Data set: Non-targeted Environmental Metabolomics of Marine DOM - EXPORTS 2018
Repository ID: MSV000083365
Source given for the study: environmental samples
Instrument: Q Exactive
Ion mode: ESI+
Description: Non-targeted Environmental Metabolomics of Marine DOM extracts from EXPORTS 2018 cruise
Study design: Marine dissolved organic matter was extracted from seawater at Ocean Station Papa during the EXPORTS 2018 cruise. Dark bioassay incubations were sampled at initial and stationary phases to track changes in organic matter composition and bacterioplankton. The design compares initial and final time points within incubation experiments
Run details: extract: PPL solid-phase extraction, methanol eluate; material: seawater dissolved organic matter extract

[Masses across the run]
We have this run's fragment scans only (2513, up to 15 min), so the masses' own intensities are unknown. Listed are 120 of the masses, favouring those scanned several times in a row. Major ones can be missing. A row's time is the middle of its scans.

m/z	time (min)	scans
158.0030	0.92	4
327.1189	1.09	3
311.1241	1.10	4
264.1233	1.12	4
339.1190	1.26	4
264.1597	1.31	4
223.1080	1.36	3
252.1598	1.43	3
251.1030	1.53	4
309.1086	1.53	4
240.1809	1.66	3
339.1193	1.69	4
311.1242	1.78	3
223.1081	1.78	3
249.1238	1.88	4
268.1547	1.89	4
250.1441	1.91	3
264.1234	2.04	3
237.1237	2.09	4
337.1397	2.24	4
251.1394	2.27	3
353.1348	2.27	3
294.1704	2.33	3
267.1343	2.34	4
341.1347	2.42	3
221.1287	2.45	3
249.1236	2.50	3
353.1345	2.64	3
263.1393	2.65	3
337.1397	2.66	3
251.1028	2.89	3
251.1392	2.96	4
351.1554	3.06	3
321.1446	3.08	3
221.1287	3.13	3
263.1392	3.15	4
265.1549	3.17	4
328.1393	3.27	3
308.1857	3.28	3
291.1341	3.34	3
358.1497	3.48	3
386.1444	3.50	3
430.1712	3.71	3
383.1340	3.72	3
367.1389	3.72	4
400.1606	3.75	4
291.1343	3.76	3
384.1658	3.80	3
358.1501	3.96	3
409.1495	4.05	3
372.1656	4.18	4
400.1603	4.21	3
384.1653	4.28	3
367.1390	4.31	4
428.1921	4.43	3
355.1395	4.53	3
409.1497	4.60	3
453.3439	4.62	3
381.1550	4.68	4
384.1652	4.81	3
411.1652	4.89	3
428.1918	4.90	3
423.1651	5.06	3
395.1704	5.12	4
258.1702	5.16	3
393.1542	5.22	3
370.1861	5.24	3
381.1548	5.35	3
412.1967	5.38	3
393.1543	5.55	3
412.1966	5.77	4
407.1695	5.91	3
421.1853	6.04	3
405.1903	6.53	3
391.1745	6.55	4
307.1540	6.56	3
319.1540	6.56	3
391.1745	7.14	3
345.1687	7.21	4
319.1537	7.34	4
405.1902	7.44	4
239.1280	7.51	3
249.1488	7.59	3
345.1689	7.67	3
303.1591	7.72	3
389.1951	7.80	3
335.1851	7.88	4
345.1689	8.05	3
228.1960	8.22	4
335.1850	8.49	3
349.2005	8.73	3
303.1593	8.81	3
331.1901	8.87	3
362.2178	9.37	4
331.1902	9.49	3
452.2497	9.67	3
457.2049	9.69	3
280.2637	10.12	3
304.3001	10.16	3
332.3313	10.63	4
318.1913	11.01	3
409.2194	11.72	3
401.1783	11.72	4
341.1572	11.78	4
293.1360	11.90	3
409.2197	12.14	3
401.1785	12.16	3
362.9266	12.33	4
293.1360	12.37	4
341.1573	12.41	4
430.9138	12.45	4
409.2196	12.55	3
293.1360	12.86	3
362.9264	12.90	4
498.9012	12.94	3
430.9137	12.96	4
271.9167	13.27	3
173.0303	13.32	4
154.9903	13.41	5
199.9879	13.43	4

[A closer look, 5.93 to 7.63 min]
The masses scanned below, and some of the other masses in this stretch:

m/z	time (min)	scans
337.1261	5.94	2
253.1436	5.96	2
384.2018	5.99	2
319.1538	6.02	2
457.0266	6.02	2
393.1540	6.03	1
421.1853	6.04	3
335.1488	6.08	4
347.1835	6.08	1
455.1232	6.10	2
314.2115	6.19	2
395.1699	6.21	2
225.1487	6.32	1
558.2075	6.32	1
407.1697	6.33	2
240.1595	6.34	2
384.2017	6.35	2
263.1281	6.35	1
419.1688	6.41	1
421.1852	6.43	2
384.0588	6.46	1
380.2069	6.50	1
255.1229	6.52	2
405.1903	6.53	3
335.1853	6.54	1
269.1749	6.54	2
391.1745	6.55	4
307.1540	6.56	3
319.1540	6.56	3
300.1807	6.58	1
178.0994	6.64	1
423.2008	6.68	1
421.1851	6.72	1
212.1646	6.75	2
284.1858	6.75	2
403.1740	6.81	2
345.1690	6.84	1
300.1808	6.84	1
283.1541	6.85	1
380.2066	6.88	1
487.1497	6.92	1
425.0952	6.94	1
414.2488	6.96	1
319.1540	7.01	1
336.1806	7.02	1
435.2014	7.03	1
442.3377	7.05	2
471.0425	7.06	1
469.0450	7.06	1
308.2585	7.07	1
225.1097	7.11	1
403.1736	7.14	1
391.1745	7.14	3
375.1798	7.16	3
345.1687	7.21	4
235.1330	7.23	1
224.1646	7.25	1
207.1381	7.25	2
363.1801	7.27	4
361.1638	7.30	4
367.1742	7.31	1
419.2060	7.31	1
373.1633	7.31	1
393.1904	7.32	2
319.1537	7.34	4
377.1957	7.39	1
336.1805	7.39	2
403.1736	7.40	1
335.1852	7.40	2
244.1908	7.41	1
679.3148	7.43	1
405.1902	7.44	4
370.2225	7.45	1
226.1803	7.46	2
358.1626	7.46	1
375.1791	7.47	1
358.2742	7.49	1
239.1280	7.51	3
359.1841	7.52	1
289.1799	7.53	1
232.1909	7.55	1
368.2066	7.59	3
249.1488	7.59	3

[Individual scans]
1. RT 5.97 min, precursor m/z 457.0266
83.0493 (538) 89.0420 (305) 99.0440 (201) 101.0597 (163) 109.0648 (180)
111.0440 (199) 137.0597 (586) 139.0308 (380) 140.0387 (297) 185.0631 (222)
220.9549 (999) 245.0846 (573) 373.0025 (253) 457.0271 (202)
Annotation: Low-mass fragments fit 111.0440 C6H7O2+, 109.0648 C7H9O+, 101.0597 C5H9O2+, 99.0440 C5H7O2+, 83.0493 C5H7O+.

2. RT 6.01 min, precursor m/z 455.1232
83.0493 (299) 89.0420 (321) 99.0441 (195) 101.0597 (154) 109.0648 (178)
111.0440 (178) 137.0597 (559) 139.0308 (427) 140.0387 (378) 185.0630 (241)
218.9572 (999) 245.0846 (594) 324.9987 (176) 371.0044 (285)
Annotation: Low-mass fragments fit 111.0440 C6H7O2+, 109.0648 C7H9O+, 101.0597 C5H9O2+, 99.0441 C5H7O2+, 83.0493 C5H7O+.

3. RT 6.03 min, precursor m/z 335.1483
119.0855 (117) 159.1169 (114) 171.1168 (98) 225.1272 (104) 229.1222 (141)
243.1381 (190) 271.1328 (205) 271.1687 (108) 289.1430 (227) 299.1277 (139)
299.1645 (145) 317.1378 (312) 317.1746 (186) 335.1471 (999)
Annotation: Precursor loses H2O to 317.1378, 2 H2O to 299.1277, CH2O2 to 289.1430, CH2O2 + H2O to 271.1328. Candidate ion formulas, none certain: C18H23O6+ 0.88. If right, neutral C18H22O6, [M+H]+. Assuming C18H23O6+: fragments: 317.1378 C18H21O5+, 299.1277 C18H19O4+, 289.1430 C17H21O4+, 271.1328 C17H19O3+, 243.1381 C16H19O2+, 229.1222 C15H17O2+, 225.1272 C16H17O+, 171.1168 C13H15+, 159.1169 C12H15+, 119.0855 C9H11+.

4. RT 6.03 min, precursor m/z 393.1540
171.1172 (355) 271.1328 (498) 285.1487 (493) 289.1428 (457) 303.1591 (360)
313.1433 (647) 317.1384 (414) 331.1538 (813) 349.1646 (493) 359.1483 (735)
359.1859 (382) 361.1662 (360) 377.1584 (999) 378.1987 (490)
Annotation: Ion C20H25O8+, likely [M+H]+ of C20H24O8; structure open. (p = 0.71).
Assigned peaks:
- 349.1646 = C19H25O6+
- 331.1538 = C19H23O5+
- 317.1384 = C18H21O5+
- 313.1433 = C19H21O4+
- 303.1591 = C18H23O4+
- 289.1428 = C17H21O4+
- 285.1487 = C18H21O3+
- 271.1328 = C17H19O3+
- 171.1172 = C13H15+

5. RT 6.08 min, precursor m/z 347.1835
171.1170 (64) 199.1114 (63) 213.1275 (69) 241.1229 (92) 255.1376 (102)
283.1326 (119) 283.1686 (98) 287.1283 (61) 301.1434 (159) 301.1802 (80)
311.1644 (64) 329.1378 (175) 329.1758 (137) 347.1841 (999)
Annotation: Composition C20H27O5+; not identified further. (p = 1.00).
Assigned peaks:
- 347.1841 = precursor
- 329.1758 = C20H25O4+
- 311.1644 = C20H23O3+
- 301.1802 = C19H25O3+
- 301.1434 = C18H21O4+
- 287.1283 = C17H19O4+
- 283.1686 = C19H23O2+
- 283.1326 = C18H19O3+
- 255.1376 = C17H19O2+
- 241.1229 = C16H17O2+
- 213.1275 = C15H17O+
- 199.1114 = C14H15O+
- 171.1170 = C13H15+

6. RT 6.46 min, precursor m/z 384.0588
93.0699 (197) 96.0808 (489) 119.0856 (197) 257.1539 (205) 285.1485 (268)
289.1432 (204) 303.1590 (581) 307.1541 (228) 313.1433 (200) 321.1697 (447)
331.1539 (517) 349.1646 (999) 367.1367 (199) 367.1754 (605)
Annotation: Low-mass fragments fit 119.0856 C9H11+, 96.0808 C6H10N+, 93.0699 C7H9+.

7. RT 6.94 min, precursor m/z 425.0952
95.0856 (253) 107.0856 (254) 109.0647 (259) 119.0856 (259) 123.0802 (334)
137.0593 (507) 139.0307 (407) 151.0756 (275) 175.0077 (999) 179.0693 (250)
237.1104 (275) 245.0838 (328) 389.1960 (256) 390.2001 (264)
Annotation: Low-mass fragments fit 151.0756 C9H11O2+, 119.0856 C9H11+, 109.0647 C7H9O+, 107.0856 C8H11+, 95.0856 C7H11+.

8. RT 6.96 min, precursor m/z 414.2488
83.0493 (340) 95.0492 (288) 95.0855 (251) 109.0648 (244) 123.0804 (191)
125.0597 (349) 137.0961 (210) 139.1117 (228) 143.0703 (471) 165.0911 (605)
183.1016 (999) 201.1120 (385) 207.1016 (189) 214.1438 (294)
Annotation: Ion C21H36NO7+, likely [M+H]+ of C21H35NO7; structure open. (p = 0.90).
Assigned peaks:
- 214.1438 = C11H20NO3+
- 207.1016 = C12H15O3+
- 201.1120 = C10H17O4+
- 183.1016 = C10H15O3+
- 165.0911 = C10H13O2+
- 143.0703 = C7H11O3+
- 139.1117 = C9H15O+
- 137.0961 = C9H13O+
- 125.0597 = C7H9O2+
- 109.0648 = C7H9O+
- 95.0855 = C7H11+
- 95.0492 = C6H7O+
- 83.0493 = C5H7O+

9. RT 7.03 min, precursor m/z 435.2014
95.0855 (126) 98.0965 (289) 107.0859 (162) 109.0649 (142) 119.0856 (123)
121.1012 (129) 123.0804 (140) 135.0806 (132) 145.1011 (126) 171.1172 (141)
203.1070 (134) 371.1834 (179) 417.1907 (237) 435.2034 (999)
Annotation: Tentative composition C23H31O8+. (p = 0.89).
Assigned peaks:
- 435.2034 = precursor
- 417.1907 = C23H29O7+
- 203.1070 = C13H15O2+
- 171.1172 = C13H15+
- 145.1011 = C11H13+
- 135.0806 = C9H11O+
- 119.0856 = C9H11+
- 109.0649 = C7H9O+
- 107.0859 = C8H11+
- 95.0855 = C7H11+

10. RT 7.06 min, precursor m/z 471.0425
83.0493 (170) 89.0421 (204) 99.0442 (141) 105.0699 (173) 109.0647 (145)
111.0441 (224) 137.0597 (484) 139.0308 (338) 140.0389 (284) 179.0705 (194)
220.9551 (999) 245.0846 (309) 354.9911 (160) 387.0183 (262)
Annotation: Low-mass fragments fit 111.0441 C6H7O2+, 109.0647 C7H9O+, 105.0699 C8H9+, 99.0442 C5H7O2+, 83.0493 C5H7O+.

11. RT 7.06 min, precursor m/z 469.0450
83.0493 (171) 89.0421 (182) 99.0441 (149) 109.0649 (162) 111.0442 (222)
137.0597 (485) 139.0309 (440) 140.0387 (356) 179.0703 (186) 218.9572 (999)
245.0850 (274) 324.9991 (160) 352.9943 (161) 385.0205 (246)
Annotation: Low-mass fragments fit 111.0442 C6H7O2+, 109.0649 C7H9O+, 99.0441 C5H7O2+, 83.0493 C5H7O+.

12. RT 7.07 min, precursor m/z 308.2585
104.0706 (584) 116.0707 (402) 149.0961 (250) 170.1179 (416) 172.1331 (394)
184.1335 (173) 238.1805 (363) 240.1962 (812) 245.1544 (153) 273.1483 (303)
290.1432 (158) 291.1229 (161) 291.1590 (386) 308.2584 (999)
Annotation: Tentative composition C19H34NO2+. (p = 0.88).
Assigned peaks:
- 308.2584 = precursor
- 240.1962 = C14H26NO2+
- 238.1805 = C14H24NO2+
- 184.1335 = C10H18NO2+
- 172.1331 = C9H18NO2+
- 170.1179 = C9H16NO2+
- 149.0961 = C10H13O+
- 116.0707 = C5H10NO2+
- 104.0706 = C4H10NO2+

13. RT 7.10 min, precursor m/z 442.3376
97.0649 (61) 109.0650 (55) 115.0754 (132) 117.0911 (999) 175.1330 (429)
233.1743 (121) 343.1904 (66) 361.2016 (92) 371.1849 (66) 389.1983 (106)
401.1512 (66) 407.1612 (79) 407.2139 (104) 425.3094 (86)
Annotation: [M+NH4]+ of C21H44O8; best candidate, uncertain: PPG (7), CC(O)COC(C)COC(C)COC(C)COC(C)COC(C)COC(C)CO. (p = 0.69). Class: Organooxygen compounds.
Candidates for C21H44O8 [M+NH4]+, with the chance of each:
- PPG (7), CC(O)COC(C)COC(C)COC(C)COC(C)COC(C)COC(C)CO (69%)
- CC(O)COCC(C)OCC(C)OCC(C)OCC(C)OCC(C)OCC(C)O (4%)
- other (27%)
Assigned peaks:
- 233.1743 = C12H25O4+
- 175.1330 = C9H19O3+
- 117.0911 = C6H13O2+
- 115.0754 = C6H11O2+
- 109.0650 = C7H9O+
- 97.0649 = C6H9O+

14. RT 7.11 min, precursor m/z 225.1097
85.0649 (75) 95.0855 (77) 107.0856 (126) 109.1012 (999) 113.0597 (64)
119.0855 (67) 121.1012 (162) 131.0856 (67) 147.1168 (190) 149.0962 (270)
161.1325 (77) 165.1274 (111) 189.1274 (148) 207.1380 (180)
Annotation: Tentative composition C10H18NaO4+. (p = 0.75).
Assigned peaks:
- 149.0962 = C10H13O+
- 131.0856 = C10H11+
- 119.0855 = C9H11+
- 113.0597 = C6H9O2+
- 109.1012 = C8H13+
- 107.0856 = C8H11+
- 95.0855 = C7H11+
- 85.0649 = C5H9O+

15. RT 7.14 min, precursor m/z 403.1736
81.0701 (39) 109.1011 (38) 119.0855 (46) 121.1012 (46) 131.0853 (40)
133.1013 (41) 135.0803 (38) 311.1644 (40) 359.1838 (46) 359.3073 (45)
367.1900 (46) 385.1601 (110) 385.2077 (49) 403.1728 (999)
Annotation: Tentative composition C20H28NaO7+. (p = 0.80).
Assigned peaks:
- 403.1728 = precursor
- 359.1838 = C19H28NaO5+
- 311.1644 = C20H23O3+
- 135.0803 = C9H11O+
- 133.1013 = C10H13+
- 131.0853 = C10H11+
- 119.0855 = C9H11+
- 109.1011 = C8H13+
- 81.0701 = C6H9+

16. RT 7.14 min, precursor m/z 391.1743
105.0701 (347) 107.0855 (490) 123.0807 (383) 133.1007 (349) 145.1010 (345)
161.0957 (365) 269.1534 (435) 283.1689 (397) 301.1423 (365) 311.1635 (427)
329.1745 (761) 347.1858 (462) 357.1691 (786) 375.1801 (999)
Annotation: Tentative composition C21H27O7+. (p = 0.75).
Assigned peaks:
- 347.1858 = C20H27O5+
- 329.1745 = C20H25O4+
- 311.1635 = C20H23O3+
- 283.1689 = C19H23O2+
- 269.1534 = C18H21O2+
- 161.0957 = C11H13O+
- 145.1010 = C11H13+
- 133.1007 = C10H13+
- 107.0855 = C8H11+
- 105.0701 = C8H9+

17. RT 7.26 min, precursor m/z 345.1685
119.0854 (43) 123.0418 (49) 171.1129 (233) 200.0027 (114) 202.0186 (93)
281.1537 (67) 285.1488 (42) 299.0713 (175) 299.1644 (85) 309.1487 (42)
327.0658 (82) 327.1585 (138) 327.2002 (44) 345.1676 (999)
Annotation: Precursor loses H2O to 327.1585. Low-mass fragments fit 171.1129 C8H15N2O2+, 119.0854 C9H11+.

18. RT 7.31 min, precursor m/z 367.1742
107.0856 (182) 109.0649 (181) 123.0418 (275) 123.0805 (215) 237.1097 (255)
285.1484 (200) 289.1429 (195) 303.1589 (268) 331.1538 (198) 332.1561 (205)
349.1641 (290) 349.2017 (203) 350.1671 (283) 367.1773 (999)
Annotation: Tentative composition C19H27O7+. (p = 0.75).
Assigned peaks:
- 367.1773 = precursor
- 349.1641 = C19H25O6+
- 331.1538 = C19H23O5+
- 303.1589 = C18H23O4+
- 289.1429 = C17H21O4+
- 285.1484 = C18H21O3+
- 109.0649 = C7H9O+
- 107.0856 = C8H11+

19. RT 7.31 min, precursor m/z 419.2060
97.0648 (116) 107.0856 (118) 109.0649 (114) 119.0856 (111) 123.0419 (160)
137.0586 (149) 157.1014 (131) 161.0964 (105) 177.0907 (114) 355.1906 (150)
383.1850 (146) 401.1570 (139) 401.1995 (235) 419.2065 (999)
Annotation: Tentative composition C23H31O7+. (p = 0.59).
Assigned peaks:
- 419.2065 = precursor
- 383.1850 = C23H27O5+
- 355.1906 = C22H27O4+
- 177.0907 = C11H13O2+
- 161.0964 = C11H13O+
- 157.1014 = C12H13+
- 119.0856 = C9H11+
- 109.0649 = C7H9O+
- 107.0856 = C8H11+
- 97.0648 = C6H9O+

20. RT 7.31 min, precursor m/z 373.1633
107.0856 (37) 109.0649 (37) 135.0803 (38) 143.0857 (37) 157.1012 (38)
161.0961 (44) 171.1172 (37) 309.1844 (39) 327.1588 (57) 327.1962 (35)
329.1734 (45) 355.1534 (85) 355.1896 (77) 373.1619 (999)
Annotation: Ion C19H26NaO6+, likely [M+Na]+ of C19H26O6; structure open. Another ion of the same compound would help confirm this. (p = 0.77).
Assigned peaks:
- 373.1619 = precursor
- 329.1734 = C18H26NaO4+
- 171.1172 = C13H15+
- 161.0961 = C11H13O+
- 157.1012 = C12H13+
- 143.0857 = C11H11+
- 135.0803 = C9H11O+
- 109.0649 = C7H9O+
- 107.0856 = C8H11+

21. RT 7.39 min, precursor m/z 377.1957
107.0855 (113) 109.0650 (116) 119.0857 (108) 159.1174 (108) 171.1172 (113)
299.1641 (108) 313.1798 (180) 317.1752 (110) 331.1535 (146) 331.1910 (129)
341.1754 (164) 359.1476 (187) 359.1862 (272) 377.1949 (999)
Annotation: Ion C21H29O6+, likely [M+H]+ of C21H28O6; structure open. (p = 0.91).
Assigned peaks:
- 377.1949 = precursor
- 359.1862 = C21H27O5+
- 341.1754 = C21H25O4+
- 331.1910 = C20H27O4+
- 331.1535 = C19H23O5+
- 317.1752 = C19H25O4+
- 313.1798 = C20H25O3+
- 299.1641 = C19H23O3+
- 171.1172 = C13H15+
- 159.1174 = C12H15+
- 119.0857 = C9H11+
- 109.0650 = C7H9O+
- 107.0855 = C8H11+

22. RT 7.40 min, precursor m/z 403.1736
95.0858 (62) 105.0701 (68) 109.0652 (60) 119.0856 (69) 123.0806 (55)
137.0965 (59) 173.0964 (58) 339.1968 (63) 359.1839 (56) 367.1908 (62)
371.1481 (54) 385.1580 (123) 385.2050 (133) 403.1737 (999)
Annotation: Tentative composition C20H28NaO7+. (p = 0.79).
Assigned peaks:
- 403.1737 = precursor
- 371.1481 = C19H24NaO6+
- 359.1839 = C19H28NaO5+
- 173.0964 = C12H13O+
- 137.0965 = C9H13O+
- 119.0856 = C9H11+
- 109.0652 = C7H9O+
- 105.0701 = C8H9+
- 95.0858 = C7H11+

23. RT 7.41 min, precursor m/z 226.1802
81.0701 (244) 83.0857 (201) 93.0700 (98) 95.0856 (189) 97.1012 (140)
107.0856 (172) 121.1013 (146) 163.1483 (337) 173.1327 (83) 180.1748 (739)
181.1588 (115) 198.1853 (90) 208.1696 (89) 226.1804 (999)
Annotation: Level 3: related to the [M+H-H2O]+ ion of Brassylic acid, O=C(O)CCCCCCCCCCCC(=O)O, with +HN -O (-0.9840 Da). (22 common, 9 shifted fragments) Ion formula C13H24NO2+. Probably O replaced by NH (such as acid to amide); the site is not known. The link is tentative.
Assigned peaks:
- 226.1804 = precursor
- 208.1696 = C13H22NO+
- 181.1588 = C12H21O+
- 180.1748 = C12H22N+
- 173.1327 = C13H17+
- 163.1483 = C12H19+
- 107.0856 = C8H11+
- 97.1012 = C7H13+
- 95.0856 = C7H11+
- 93.0700 = C7H9+
- 83.0857 = C6H11+
- 81.0701 = C6H9+

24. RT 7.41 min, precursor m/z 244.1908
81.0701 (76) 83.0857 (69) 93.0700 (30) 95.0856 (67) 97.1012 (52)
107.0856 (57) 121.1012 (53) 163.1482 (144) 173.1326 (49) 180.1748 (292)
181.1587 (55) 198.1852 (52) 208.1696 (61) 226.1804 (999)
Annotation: Ion C13H26NO3+, likely [M+H]+ of C13H25NO3; structure open. (p = 0.99). Class: Fatty Acyls.
Candidates for C13H25NO3 [M+H]+, with the chance of each:
- 13-amino-13-oxotridecanoic acid, NC(=O)CCCCCCCCCCCC(=O)O (in silico) (21%)
- other (79%)
Assigned peaks:
- 226.1804 = C13H24NO2+
- 208.1696 = C13H22NO+
- 198.1852 = C12H24NO+
- 181.1587 = C12H21O+
- 180.1748 = C12H22N+
- 173.1326 = C13H17+
- 163.1482 = C12H19+
- 107.0856 = C8H11+
- 97.1012 = C7H13+
- 95.0856 = C7H11+
- 83.0857 = C6H11+
- 81.0701 = C6H9+

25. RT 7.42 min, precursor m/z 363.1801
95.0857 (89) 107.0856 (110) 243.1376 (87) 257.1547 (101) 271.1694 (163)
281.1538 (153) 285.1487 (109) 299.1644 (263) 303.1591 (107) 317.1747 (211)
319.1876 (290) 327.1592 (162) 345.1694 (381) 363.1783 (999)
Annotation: Precursor loses H2O to 345.1694, 2 H2O to 327.1592, CH2O2 to 317.1747, CH2O2 + H2O to 299.1644. Low-mass fragments fit 107.0856 C8H11+, 95.0857 C7H11+.

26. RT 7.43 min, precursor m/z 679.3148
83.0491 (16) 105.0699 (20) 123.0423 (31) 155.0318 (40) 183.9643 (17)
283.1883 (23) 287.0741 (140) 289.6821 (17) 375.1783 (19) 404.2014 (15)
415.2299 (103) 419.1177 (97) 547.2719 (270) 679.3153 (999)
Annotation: Ion C29H52NaO16+, likely [M+Na]+ of C29H52O16; structure open. (p = 0.76).
Assigned peaks:
- 679.3153 = precursor
- 547.2719 = C24H44NaO12+
- 419.1177 = C15H24NaO12+
- 415.2299 = C19H36NaO8+
- 287.0741 = C10H16NaO8+
- 283.1883 = C14H28NaO4+
- 155.0318 = C5H8NaO4+
- 123.0423 = C5H8NaO2+
- 105.0699 = C8H9+
- 83.0491 = C5H7O+

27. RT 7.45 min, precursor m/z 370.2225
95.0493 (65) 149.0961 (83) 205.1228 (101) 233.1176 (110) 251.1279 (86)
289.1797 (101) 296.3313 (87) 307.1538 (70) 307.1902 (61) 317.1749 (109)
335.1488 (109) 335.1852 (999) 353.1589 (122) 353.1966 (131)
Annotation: Ion C19H32NO6+, likely [M+NH4]+ of C19H28O6; structure open. (p = 0.93).
Assigned peaks:
- 353.1966 = C19H29O6+
- 335.1852 = C19H27O5+
- 317.1749 = C19H25O4+
- 307.1902 = C18H27O4+
- 307.1538 = C17H23O5+
- 289.1797 = C18H25O3+
- 251.1279 = C14H19O4+
- 205.1228 = C13H17O2+
- 149.0961 = C10H13O+
- 95.0493 = C6H7O+

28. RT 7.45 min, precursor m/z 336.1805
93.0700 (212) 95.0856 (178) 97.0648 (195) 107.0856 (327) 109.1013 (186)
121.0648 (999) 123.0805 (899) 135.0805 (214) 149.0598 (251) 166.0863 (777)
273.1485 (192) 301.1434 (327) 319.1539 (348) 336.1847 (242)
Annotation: Composition C18H26NO5+; not identified further. (p = 1.00).
Assigned peaks:
- 336.1847 = precursor
- 319.1539 = C18H23O5+
- 301.1434 = C18H21O4+
- 273.1485 = C17H21O3+
- 166.0863 = C9H12NO2+
- 149.0598 = C9H9O2+
- 135.0805 = C9H11O+
- 121.0648 = C8H9O+
- 109.1013 = C8H13+
- 107.0856 = C8H11+
- 97.0648 = C6H9O+
- 95.0856 = C7H11+
- 93.0700 = C7H9+

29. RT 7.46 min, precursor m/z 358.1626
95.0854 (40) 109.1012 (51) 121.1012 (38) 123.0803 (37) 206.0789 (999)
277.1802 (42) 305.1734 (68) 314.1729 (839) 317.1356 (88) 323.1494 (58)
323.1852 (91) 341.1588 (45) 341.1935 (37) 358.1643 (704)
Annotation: Ion C18H25NNaO5+, likely [M+Na]+ of C18H25NO5; structure open. (p = 0.87).
Assigned peaks:
- 358.1643 = precursor
- 317.1356 = C16H22NaO5+
- 314.1729 = C17H25NNaO3+
- 277.1802 = C17H25O3+
- 206.0789 = C9H13NNaO3+
- 109.1012 = C8H13+

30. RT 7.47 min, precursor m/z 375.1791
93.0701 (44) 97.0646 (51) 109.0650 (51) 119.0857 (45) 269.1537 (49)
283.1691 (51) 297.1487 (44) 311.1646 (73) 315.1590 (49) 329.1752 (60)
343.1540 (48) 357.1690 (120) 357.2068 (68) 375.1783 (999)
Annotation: Appears at about the same time as scan 27, and together they fit one molecule, C19H28O6, as [M+NH4]+ there and [M+Na]+ here. Going by this scan only: Composition C21H27O6+; not identified further. (p = 1.00).
Assigned peaks:
- 375.1783 = precursor
- 357.1690 = C21H25O5+
- 343.1540 = C20H23O5+
- 329.1752 = C20H25O4+
- 315.1590 = C19H23O4+
- 311.1646 = C20H23O3+
- 297.1487 = C19H21O3+
- 283.1691 = C19H23O2+
- 269.1537 = C18H21O2+
- 119.0857 = C9H11+
- 109.0650 = C7H9O+
- 97.0646 = C6H9O+
- 93.0701 = C7H9+

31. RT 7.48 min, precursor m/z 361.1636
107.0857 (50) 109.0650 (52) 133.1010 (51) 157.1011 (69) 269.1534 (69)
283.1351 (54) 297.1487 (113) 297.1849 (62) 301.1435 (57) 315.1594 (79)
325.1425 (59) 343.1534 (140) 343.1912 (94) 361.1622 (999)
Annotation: Precursor loses H2O to 343.1534, 2 H2O to 325.1425, CH2O2 to 315.1594, CH2O2 + H2O to 297.1487. Low-mass fragments fit 157.1011 C12H13+, 133.1010 C10H13+, 109.0650 C7H9O+, 107.0857 C8H11+.

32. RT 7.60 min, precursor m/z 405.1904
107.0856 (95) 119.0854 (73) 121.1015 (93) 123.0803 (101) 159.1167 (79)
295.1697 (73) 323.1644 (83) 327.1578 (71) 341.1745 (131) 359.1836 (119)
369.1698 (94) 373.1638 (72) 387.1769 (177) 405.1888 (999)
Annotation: Ion C22H29O7+, likely [M+H]+ of C22H28O7; structure open. (p = 0.85).
Assigned peaks:
- 405.1888 = precursor
- 373.1638 = C21H25O6+
- 369.1698 = C22H25O5+
- 341.1745 = C21H25O4+
- 323.1644 = C21H23O3+
- 295.1697 = C20H23O2+
- 159.1167 = C12H15+
- 119.0854 = C9H11+
- 107.0856 = C8H11+

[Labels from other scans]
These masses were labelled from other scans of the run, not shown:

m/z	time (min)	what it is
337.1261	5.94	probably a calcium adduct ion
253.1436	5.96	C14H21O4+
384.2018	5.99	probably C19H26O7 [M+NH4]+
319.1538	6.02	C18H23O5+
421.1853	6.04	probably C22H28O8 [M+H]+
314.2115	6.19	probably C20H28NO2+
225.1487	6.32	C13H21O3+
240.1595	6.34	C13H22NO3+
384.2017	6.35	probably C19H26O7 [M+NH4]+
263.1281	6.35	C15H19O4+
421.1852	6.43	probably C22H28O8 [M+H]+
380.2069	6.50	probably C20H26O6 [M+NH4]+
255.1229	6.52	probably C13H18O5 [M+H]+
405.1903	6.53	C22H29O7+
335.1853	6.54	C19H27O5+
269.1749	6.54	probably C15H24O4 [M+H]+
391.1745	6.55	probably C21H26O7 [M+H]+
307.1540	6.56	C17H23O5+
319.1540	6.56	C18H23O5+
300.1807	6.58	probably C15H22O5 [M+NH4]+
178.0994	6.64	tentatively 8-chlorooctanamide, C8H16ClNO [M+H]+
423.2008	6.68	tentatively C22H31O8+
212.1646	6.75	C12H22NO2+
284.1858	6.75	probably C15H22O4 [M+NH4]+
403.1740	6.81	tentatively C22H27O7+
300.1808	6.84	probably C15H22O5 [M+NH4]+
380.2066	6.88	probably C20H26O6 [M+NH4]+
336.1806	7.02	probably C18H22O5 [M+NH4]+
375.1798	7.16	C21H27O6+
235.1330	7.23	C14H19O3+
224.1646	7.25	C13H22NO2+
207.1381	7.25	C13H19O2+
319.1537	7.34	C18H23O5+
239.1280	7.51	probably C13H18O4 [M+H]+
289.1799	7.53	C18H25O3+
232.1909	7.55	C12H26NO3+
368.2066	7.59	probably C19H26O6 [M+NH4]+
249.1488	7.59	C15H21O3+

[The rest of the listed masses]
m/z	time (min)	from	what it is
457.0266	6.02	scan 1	unknown
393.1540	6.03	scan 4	probably C20H24O8 [M+H]+
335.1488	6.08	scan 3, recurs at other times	unknown (perhaps background, or a peak's tail)
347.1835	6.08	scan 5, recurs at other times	C20H27O5+ (perhaps background, or a peak's tail)
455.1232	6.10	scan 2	unknown
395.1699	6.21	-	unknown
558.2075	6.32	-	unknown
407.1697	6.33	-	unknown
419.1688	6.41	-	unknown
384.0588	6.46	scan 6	unknown
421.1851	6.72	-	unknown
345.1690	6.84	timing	probably [M+H-H2O]+ of the molecule that gives 380.2066 (C20H26O6)
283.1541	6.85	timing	probably [M+H]+ of the molecule that gives 300.1808 (C15H22O5)
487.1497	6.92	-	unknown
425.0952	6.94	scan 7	unknown
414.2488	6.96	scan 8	probably C21H35NO7 [M+H]+
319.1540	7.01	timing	probably [M+H]+ of the molecule that gives 336.1806 (C18H22O5)
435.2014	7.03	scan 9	tentatively C23H31O8+
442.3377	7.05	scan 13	tentatively PPG (7), C21H44O8 [M+NH4]+, usually a lab contaminant
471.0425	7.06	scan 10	unknown
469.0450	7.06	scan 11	unknown
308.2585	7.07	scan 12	tentatively C19H34NO2+
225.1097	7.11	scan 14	tentatively C10H18NaO4+
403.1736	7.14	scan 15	tentatively C20H28NaO7+
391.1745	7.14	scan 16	tentatively C21H27O7+
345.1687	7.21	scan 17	unknown
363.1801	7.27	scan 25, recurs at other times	unknown (perhaps background, or a peak's tail)
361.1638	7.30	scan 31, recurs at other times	unknown (perhaps background, or a peak's tail)
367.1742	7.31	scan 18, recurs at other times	tentatively C19H27O7+ (perhaps background, or a peak's tail)
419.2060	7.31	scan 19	tentatively C23H31O7+
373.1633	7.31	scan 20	probably C19H26O6 [M+Na]+
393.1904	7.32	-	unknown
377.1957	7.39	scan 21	probably C21H28O6 [M+H]+
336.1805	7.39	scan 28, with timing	probably [M+H]+ of the molecule that gives 358.1626 (C18H25NO5)
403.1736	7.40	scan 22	tentatively C20H28NaO7+
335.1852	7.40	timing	probably [M+H-H2O]+ of the molecule that gives 370.2225 (C19H28O6)
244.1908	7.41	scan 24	probably C13H25NO3 [M+H]+
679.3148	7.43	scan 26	probably C29H52O16 [M+Na]+
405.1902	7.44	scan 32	probably C22H28O7 [M+H]+
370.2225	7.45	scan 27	probably C19H28O6 [M+NH4]+
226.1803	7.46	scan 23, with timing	probably [M+H-H2O]+ of the molecule that gives 244.1908 (C13H25NO3)
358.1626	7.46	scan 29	probably C18H25NO5 [M+Na]+
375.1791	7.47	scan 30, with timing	C21H27O6+, though it may just be [M+Na]+ of the molecule that gives 370.2225 (C19H28O6)
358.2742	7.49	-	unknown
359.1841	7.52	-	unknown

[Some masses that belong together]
- At 6.84 min, 2 masses probably come from one molecule, C15H22O5: 300.1808 [M+NH4]+ and 283.1541 [M+H]+.
- At 6.88 min, 2 masses probably come from one molecule, C20H26O6: 380.2066 [M+NH4]+ and 345.1690 [M+H-H2O]+.
- At 7.02 min, 2 masses probably come from one molecule, C18H22O5: 336.1806 [M+NH4]+ and 319.1540 [M+H]+.
- At 7.41 min, 2 masses probably come from one molecule, C13H25NO3: 244.1908 [M+H]+ and 226.1803 [M+H-H2O]+.
- At 7.45 min, 2 masses probably come from one molecule, C19H28O6: 370.2225 [M+NH4]+ and 335.1852 [M+H-H2O]+.
- At 7.46 min, 2 masses probably come from one molecule, C18H25NO5: 358.1626 [M+Na]+ and 336.1805 [M+H]+.